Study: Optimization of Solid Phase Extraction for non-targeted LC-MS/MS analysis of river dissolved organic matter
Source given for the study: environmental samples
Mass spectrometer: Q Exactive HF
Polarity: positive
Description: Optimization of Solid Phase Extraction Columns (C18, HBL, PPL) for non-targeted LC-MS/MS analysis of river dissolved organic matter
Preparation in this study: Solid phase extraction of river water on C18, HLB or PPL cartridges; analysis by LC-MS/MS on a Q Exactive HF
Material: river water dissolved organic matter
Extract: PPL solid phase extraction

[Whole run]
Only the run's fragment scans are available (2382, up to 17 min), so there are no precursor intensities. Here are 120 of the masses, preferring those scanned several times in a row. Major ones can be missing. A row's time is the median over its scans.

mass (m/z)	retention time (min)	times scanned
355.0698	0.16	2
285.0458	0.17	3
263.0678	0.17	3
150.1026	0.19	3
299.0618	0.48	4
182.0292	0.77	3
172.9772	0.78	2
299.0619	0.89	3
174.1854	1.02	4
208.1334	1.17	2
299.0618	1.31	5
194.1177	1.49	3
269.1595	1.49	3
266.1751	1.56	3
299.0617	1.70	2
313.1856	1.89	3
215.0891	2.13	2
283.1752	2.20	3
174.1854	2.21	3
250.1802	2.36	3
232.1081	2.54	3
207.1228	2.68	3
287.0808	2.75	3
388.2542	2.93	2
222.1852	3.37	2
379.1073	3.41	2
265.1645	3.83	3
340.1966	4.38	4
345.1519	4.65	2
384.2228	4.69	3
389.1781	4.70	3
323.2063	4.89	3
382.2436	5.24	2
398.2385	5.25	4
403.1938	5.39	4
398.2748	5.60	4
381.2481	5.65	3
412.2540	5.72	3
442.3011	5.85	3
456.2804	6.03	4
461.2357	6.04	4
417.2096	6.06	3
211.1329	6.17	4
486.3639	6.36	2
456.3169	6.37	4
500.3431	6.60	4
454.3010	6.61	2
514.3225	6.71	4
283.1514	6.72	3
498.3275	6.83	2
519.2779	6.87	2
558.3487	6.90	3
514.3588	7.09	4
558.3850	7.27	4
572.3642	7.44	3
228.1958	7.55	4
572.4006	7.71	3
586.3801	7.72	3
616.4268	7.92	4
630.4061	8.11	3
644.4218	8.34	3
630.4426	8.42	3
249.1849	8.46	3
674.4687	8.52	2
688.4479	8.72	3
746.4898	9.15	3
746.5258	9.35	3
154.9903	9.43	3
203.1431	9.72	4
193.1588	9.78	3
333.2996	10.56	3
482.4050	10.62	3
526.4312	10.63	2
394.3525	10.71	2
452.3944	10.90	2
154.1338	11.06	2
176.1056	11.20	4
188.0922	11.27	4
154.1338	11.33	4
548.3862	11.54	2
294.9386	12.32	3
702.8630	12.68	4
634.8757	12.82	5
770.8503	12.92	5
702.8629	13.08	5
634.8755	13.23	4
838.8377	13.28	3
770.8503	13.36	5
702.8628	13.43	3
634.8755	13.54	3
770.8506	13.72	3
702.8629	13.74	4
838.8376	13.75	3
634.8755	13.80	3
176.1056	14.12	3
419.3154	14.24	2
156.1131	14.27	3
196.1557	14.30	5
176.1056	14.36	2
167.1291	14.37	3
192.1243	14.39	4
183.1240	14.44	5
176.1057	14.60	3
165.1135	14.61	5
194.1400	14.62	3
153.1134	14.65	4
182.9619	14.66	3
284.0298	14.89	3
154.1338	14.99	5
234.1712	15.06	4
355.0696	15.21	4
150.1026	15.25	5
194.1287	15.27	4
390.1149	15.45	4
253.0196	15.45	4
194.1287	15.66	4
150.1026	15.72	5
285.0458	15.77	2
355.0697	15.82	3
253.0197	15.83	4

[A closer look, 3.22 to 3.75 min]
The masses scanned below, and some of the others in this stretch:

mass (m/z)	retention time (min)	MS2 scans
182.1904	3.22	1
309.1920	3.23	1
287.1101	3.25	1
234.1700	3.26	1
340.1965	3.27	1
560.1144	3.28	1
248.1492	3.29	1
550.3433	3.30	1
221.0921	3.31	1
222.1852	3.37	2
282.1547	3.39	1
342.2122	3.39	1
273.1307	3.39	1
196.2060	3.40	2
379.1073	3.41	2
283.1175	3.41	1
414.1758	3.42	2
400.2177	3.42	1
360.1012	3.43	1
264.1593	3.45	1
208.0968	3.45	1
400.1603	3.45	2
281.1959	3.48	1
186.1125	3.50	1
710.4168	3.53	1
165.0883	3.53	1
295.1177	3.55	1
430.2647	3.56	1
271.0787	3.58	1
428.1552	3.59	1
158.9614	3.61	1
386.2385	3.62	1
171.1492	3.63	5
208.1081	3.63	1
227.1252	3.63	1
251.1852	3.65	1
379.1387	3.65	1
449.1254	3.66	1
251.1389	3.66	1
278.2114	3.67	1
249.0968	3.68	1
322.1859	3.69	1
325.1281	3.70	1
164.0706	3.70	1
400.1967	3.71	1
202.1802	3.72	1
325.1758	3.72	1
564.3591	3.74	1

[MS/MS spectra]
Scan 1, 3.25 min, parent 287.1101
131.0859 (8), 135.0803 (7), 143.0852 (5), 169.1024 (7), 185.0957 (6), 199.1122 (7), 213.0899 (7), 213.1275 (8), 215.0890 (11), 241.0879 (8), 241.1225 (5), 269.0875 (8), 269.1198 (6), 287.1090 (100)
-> Ion formula probably C11H20NaO7+. Another ion of the same compound would help confirm this.

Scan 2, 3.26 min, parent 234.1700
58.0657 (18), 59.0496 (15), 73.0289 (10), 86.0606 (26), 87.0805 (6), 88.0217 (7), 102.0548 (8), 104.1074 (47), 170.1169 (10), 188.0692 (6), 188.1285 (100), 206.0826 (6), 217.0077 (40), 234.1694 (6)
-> [M+H]+ of C11H23NO4; best candidate, uncertain: N-(3-ethoxypropyl)-2,4-dihydroxy-3,3-dimethylbutanamide, CCOCCCNC(=O)C(O)C(C)(C)CO.
Possible structures for C11H23NO4 [M+H]+ (probability):
  N-(3-ethoxypropyl)-2,4-dihydroxy-3,3-dimethylbutanamide, CCOCCCNC(=O)C(O)C(C)(C)CO 64%
  2,4-dihydroxy-N-(4-hydroxypentyl)-3,3-dimethylbutanamide, CC(O)CCCNC(=O)C(O)C(C)(C)CO 5%
  something else 31%

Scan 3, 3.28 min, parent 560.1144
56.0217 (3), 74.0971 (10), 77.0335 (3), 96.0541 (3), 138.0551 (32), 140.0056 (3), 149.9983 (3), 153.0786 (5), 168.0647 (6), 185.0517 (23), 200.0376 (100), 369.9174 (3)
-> C22H24F2N3O10S+; most likely C22H23F2N3O10S as [M+H]+. No structure assigned.
Possible structures for C22H23F2N3O10S [M+H]+ (probability):
  COc1ccnc(CS(=O)c2nc3ccc(OC(F)F)cc3n2C2OC(C(=O)O)C(O)C(O)C2O)c1OC (in silico) 17%
  something else 83%

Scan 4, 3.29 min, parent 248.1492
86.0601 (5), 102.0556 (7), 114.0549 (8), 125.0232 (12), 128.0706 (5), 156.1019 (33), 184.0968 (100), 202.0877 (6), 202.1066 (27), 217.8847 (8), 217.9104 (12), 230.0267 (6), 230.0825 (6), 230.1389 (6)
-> C11H22NO5+; most likely C11H21NO5 as [M+H]+. No structure assigned.

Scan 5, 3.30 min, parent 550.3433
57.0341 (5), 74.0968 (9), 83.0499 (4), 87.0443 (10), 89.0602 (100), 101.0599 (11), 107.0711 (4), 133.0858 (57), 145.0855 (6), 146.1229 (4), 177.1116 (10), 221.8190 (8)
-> Tentatively OCCOCCOCCOCC(COCCOCCO)(COCCOCCO)COCCOCCO or a related isomer (C23H48O13, [M+NH4]+).

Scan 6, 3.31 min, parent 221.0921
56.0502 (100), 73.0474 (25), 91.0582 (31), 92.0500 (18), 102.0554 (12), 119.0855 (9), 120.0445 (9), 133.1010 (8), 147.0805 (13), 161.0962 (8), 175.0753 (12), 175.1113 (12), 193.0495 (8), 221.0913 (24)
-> C11H13N2O3+; most likely C11H12N2O3 as [M+H]+. No structure assigned.
Possible structures for C11H12N2O3 [M+H]+ (probability):
  1-(phenylcarbamoyl)azetidine-2-carboxylic acid, O=C(O)C1CCN1C(=O)Nc1ccccc1 18%
  something else 82%

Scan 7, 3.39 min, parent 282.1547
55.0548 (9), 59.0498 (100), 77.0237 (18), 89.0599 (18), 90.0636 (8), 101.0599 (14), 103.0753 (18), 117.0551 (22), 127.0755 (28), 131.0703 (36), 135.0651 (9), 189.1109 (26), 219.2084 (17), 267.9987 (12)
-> C11H24NO7+; most likely C11H20O7 as [M+NH4]+. No structure assigned.

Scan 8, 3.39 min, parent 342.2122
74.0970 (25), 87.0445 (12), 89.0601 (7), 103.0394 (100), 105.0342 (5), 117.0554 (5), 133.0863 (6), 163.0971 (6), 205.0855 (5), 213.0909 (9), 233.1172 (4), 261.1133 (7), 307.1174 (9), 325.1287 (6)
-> Composition C14H32NO8+; not identified further.

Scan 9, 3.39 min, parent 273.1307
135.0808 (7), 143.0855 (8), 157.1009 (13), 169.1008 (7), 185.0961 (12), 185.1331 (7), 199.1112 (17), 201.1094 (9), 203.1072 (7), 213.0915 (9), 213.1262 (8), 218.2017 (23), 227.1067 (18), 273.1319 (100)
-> Ion formula probably C11H22NaO6+. Another ion of the same compound would help confirm this.

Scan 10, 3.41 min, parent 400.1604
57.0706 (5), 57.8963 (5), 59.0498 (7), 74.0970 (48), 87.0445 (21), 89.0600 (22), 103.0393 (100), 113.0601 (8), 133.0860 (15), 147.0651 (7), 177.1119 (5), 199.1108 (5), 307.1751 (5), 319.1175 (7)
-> Ion formula probably C18H26NO9+.

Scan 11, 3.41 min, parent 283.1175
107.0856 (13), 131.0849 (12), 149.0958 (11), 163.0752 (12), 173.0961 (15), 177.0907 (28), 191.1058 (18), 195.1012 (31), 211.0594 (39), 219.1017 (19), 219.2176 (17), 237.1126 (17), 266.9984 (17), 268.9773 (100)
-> C14H19O6+; most likely C14H18O6 as [M+H]+. No structure assigned.
Possible structures for C14H18O6 [M+H]+ (probability):
  CC1CCC2C(=O)C(=O)OC3OC4(C)CCC1C32OO4 41%
  CC1=C(CCC(C)(O)C(=O)O)C(=O)C2(C)OC2(C)C1=O 4%
  something else 55%

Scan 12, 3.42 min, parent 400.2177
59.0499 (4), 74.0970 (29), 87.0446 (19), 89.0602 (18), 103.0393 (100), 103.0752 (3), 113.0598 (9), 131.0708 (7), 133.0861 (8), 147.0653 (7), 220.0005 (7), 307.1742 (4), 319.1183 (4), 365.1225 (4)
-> Ion formula probably C16H34NO10+.

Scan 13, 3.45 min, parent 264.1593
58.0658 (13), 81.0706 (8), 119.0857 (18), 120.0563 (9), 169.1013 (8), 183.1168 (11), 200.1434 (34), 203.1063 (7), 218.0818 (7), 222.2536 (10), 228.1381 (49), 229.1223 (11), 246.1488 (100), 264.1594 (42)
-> C15H22NO3+; most likely C15H21NO3 as [M+H]+. No structure assigned.

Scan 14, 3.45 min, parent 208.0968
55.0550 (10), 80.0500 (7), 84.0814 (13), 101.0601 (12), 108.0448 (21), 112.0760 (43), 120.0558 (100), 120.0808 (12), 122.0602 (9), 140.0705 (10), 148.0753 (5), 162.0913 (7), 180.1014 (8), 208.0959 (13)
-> Composition C11H14NO3+; not identified further.

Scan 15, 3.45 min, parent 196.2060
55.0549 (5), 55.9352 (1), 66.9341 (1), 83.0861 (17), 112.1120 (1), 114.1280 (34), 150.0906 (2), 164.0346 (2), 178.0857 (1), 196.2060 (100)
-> [M+H]+ of C13H25N; best candidate, uncertain: N,N-Dicyclohexylmethylamine, CN(C1CCCCC1)C1CCCCC1.
Possible structures for C13H25N [M+H]+ (probability):
  N,N-Dicyclohexylmethylamine, CN(C1CCCCC1)C1CCCCC1 59%
  N-hept-6-enylcyclohexanamine, C=CCCCCCNC1CCCCC1 7%
  something else 34%

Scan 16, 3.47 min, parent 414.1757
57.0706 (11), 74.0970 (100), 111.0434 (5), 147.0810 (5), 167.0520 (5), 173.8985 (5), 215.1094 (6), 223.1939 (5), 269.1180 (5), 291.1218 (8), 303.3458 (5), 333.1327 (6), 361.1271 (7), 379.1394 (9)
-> Composition C19H28NO9+; not identified further.

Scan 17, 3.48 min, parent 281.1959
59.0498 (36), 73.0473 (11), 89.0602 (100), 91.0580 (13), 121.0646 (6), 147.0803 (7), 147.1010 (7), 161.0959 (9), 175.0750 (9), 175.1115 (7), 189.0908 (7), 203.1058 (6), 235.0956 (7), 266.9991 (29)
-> C13H29O6+; most likely C13H28O6 as [M+H]+. No structure assigned.

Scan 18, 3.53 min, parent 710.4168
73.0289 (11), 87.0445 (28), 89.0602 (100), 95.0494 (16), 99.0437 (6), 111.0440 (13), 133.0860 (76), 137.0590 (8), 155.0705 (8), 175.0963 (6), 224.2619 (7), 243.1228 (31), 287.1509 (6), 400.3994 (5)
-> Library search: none. No formula scored well. Small ions: 133.0860 C6H13O3+, 111.0440 C6H7O2+, 95.0494 C6H7O+, 89.0602 C4H9O2+, 87.0445 C4H7O2+. Commonly read as 133.0860 (polyethylene glycol unit), 89.0602 (polyethylene glycol unit), though other structures fit.

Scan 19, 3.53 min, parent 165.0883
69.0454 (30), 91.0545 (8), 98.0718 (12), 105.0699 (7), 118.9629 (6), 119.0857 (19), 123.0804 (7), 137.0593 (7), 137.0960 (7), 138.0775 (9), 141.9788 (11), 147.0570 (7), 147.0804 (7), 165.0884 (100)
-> Composition C6H9N6+; not identified further. This scan alone may not settle the call.

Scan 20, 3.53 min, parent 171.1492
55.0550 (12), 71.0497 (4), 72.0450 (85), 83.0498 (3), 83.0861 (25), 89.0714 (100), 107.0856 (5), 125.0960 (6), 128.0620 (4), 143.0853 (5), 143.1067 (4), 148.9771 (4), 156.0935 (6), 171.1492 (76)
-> C9H19N2O+; most likely C9H18N2O as [M+H]+. No structure assigned.
Possible structures for C9H18N2O [M+H]+ (probability):
  3-Cyclohexyl-1,1-dimethylurea, CN(C)C(=O)NC1CCCCC1 23%
  something else 77%

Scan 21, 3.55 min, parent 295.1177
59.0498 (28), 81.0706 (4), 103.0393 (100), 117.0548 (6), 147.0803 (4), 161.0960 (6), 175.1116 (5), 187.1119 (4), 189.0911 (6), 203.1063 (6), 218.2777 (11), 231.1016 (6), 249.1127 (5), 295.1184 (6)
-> C15H19O6+; most likely C15H18O6 as [M+H]+. No structure assigned.

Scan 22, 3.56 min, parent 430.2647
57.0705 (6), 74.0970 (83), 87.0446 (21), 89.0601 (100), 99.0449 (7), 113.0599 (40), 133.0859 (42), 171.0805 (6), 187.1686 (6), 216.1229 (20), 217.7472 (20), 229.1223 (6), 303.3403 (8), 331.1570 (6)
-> Ion formula probably C18H40NO10+. This scan alone may not settle the call.

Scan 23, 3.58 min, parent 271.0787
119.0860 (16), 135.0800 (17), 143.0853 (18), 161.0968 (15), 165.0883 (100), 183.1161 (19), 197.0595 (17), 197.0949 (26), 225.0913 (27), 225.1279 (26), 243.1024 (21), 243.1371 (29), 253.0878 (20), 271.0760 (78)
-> Ion formula probably C10H16NaO7+. Another ion of the same compound would help confirm this.

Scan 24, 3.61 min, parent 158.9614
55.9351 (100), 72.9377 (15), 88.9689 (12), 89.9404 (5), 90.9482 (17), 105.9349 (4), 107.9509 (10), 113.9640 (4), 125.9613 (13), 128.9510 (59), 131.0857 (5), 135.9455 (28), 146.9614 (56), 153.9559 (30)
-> Likely salt cluster ion.

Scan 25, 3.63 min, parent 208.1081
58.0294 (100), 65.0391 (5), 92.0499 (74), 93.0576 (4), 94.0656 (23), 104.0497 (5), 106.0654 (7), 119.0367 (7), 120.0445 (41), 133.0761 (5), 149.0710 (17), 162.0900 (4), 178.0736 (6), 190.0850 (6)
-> C10H14N3O2+; most likely C10H13N3O2 as [M+H]+. No structure assigned.
Possible structures for C10H13N3O2 [M+H]+ (probability):
  CNC(=O)C(=O)N(NC)c1ccccc1 (in silico) 12%
  1-(methylamino)-3-(2-oxoethyl)-1-phenylurea, CNN(C(=O)NCC=O)c1ccccc1 3%
  CNN(C(=O)N(C)C=O)c1ccccc1 (in silico) 3%
  something else 82%

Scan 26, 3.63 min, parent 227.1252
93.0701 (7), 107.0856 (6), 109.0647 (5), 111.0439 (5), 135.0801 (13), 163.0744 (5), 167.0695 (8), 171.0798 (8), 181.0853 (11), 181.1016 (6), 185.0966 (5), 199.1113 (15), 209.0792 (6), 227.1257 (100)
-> Composition C10H20NaO4+; not identified further. Another ion of the same compound would help confirm this.

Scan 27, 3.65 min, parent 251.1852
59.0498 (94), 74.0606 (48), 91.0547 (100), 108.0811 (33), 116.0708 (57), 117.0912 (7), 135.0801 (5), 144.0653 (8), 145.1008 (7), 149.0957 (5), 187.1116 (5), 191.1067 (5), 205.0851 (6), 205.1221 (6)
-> Tentatively Tetrapropylene glycol, CC(O)COC(C)COC(C)COC(C)CO or a related isomer (C12H26O5, [M+H]+).
Possible structures for C12H26O5 [M+H]+ (probability):
  Tetrapropylene glycol, CC(O)COC(C)COC(C)COC(C)CO 39%
  something else 61%

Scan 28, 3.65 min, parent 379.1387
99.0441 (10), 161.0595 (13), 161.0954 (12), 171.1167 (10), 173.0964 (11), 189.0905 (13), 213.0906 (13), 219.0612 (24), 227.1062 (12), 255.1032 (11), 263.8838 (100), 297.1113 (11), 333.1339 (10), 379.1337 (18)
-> Ion formula probably C19H23O8+.

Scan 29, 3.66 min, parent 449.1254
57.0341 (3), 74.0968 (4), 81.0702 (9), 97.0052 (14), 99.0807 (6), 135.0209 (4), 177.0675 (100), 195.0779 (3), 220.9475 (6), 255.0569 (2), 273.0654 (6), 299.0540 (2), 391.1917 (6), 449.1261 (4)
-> [M+H]+ of C15H31O9P3; best candidate, uncertain: CCC1(COP(C)(=O)OCC2(CC)COP(C)(=O)OC2)COP(C)(=O)OC1.
Possible structures for C15H31O9P3 [M+H]+ (probability):
  CCC1(COP(C)(=O)OCC2(CC)COP(C)(=O)OC2)COP(C)(=O)OC1 67%
  something else 33%

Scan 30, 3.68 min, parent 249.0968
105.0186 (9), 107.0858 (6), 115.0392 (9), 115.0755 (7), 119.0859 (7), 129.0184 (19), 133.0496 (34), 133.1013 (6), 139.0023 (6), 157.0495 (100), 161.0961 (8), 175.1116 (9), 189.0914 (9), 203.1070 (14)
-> C10H17O7+; most likely C10H16O7 as [M+H]+. No structure assigned.

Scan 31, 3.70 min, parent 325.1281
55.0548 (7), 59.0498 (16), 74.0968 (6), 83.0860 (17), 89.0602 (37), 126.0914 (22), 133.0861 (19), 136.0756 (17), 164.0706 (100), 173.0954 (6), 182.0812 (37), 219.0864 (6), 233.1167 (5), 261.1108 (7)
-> Ion formula probably C16H21O7+. Some main peaks are unassigned, so the spectrum may be mixed.

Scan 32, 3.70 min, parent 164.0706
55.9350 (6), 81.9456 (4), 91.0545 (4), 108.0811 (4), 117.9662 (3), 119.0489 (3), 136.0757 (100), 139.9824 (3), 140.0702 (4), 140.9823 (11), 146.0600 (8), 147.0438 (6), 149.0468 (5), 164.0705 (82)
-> Composition C9H10NO2+; not identified further.

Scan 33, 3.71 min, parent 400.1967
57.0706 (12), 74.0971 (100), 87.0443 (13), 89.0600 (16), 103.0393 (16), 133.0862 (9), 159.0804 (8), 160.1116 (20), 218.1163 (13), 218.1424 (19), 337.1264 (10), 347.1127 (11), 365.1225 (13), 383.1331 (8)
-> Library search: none. No formula scored well. Small ions: 133.0862 C6H13O3+, 103.0393 C4H7O3+, 89.0600 C4H9O2+, 87.0443 C4H7O2+. Commonly read as 89.0600 (polyethylene glycol unit), though other structures fit.

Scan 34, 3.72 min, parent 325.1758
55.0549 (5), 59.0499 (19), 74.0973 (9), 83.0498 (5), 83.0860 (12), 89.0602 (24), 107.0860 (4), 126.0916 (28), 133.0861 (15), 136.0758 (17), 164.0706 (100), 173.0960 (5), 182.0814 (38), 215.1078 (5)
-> Ion formula probably C16H25N2O5+. This spectrum alone may not be enough to confirm it.

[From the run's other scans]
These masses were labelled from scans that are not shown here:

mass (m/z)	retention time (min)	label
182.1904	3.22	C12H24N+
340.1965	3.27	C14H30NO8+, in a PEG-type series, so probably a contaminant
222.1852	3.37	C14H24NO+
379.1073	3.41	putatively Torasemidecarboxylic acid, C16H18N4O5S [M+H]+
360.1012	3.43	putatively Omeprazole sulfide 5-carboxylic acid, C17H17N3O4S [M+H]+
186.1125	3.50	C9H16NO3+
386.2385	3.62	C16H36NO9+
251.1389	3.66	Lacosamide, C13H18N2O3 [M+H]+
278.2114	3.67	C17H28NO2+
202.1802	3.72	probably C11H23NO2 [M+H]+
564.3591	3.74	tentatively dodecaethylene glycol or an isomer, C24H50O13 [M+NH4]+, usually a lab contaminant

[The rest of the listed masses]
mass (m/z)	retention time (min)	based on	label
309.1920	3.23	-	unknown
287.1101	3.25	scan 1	tentatively C11H20NaO7+
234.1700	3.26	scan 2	tentatively N-(3-ethoxypropyl)-2,4-dihydroxy-3,3-dimethylbutanamide, C11H23NO4 [M+H]+
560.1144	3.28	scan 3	probably C22H23F2N3O10S [M+H]+
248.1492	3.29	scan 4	probably C11H21NO5 [M+H]+
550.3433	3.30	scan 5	tentatively OCCOCCOCCOCC(COCCOCCO)(COCCOCCO)COCCOCCO or an isomer, C23H48O13 [M+NH4]+, usually a lab contaminant
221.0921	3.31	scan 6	probably C11H12N2O3 [M+H]+
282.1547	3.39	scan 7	probably C11H20O7 [M+NH4]+
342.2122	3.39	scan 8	C14H32NO8+
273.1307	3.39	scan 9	tentatively C11H22NaO6+
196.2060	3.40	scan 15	tentatively N,N-Dicyclohexylmethylamine, C13H25N [M+H]+, usually a lab contaminant
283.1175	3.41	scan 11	probably C14H18O6 [M+H]+
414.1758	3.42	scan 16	C19H28NO9+
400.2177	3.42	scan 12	tentatively C16H34NO10+
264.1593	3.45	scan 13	probably C15H21NO3 [M+H]+
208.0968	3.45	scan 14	C11H14NO3+
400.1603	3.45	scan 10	tentatively C18H26NO9+
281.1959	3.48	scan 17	probably C13H28O6 [M+H]+
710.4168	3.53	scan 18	unknown
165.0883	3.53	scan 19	probably C6H9N6+
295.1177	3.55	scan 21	probably C15H18O6 [M+H]+
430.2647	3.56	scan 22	tentatively C18H40NO10+
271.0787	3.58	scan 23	tentatively C10H16NaO7+
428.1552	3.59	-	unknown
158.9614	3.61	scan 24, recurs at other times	probably a salt cluster ion (perhaps background, or a peak's tail)
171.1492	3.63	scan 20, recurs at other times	probably C9H18N2O [M+H]+ (perhaps background, or a peak's tail)
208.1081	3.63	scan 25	probably C10H13N3O2 [M+H]+
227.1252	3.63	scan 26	probably C10H20NaO4+
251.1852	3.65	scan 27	tentatively Tetrapropylene glycol or an isomer, C12H26O5 [M+H]+, usually a lab contaminant
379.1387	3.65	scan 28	tentatively C19H23O8+
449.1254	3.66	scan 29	tentatively CCC1(COP(C)(=O)OCC2(CC)COP(C)(=O)OC2)COP(C)(=O)OC1, C15H31O9P3 [M+H]+, usually a lab contaminant
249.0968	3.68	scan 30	probably C10H16O7 [M+H]+
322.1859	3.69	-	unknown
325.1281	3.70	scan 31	tentatively C16H21O7+ (the spectrum may be mixed)
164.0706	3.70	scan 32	C9H10NO2+
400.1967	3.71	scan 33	unknown
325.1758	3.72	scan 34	tentatively C16H25N2O5+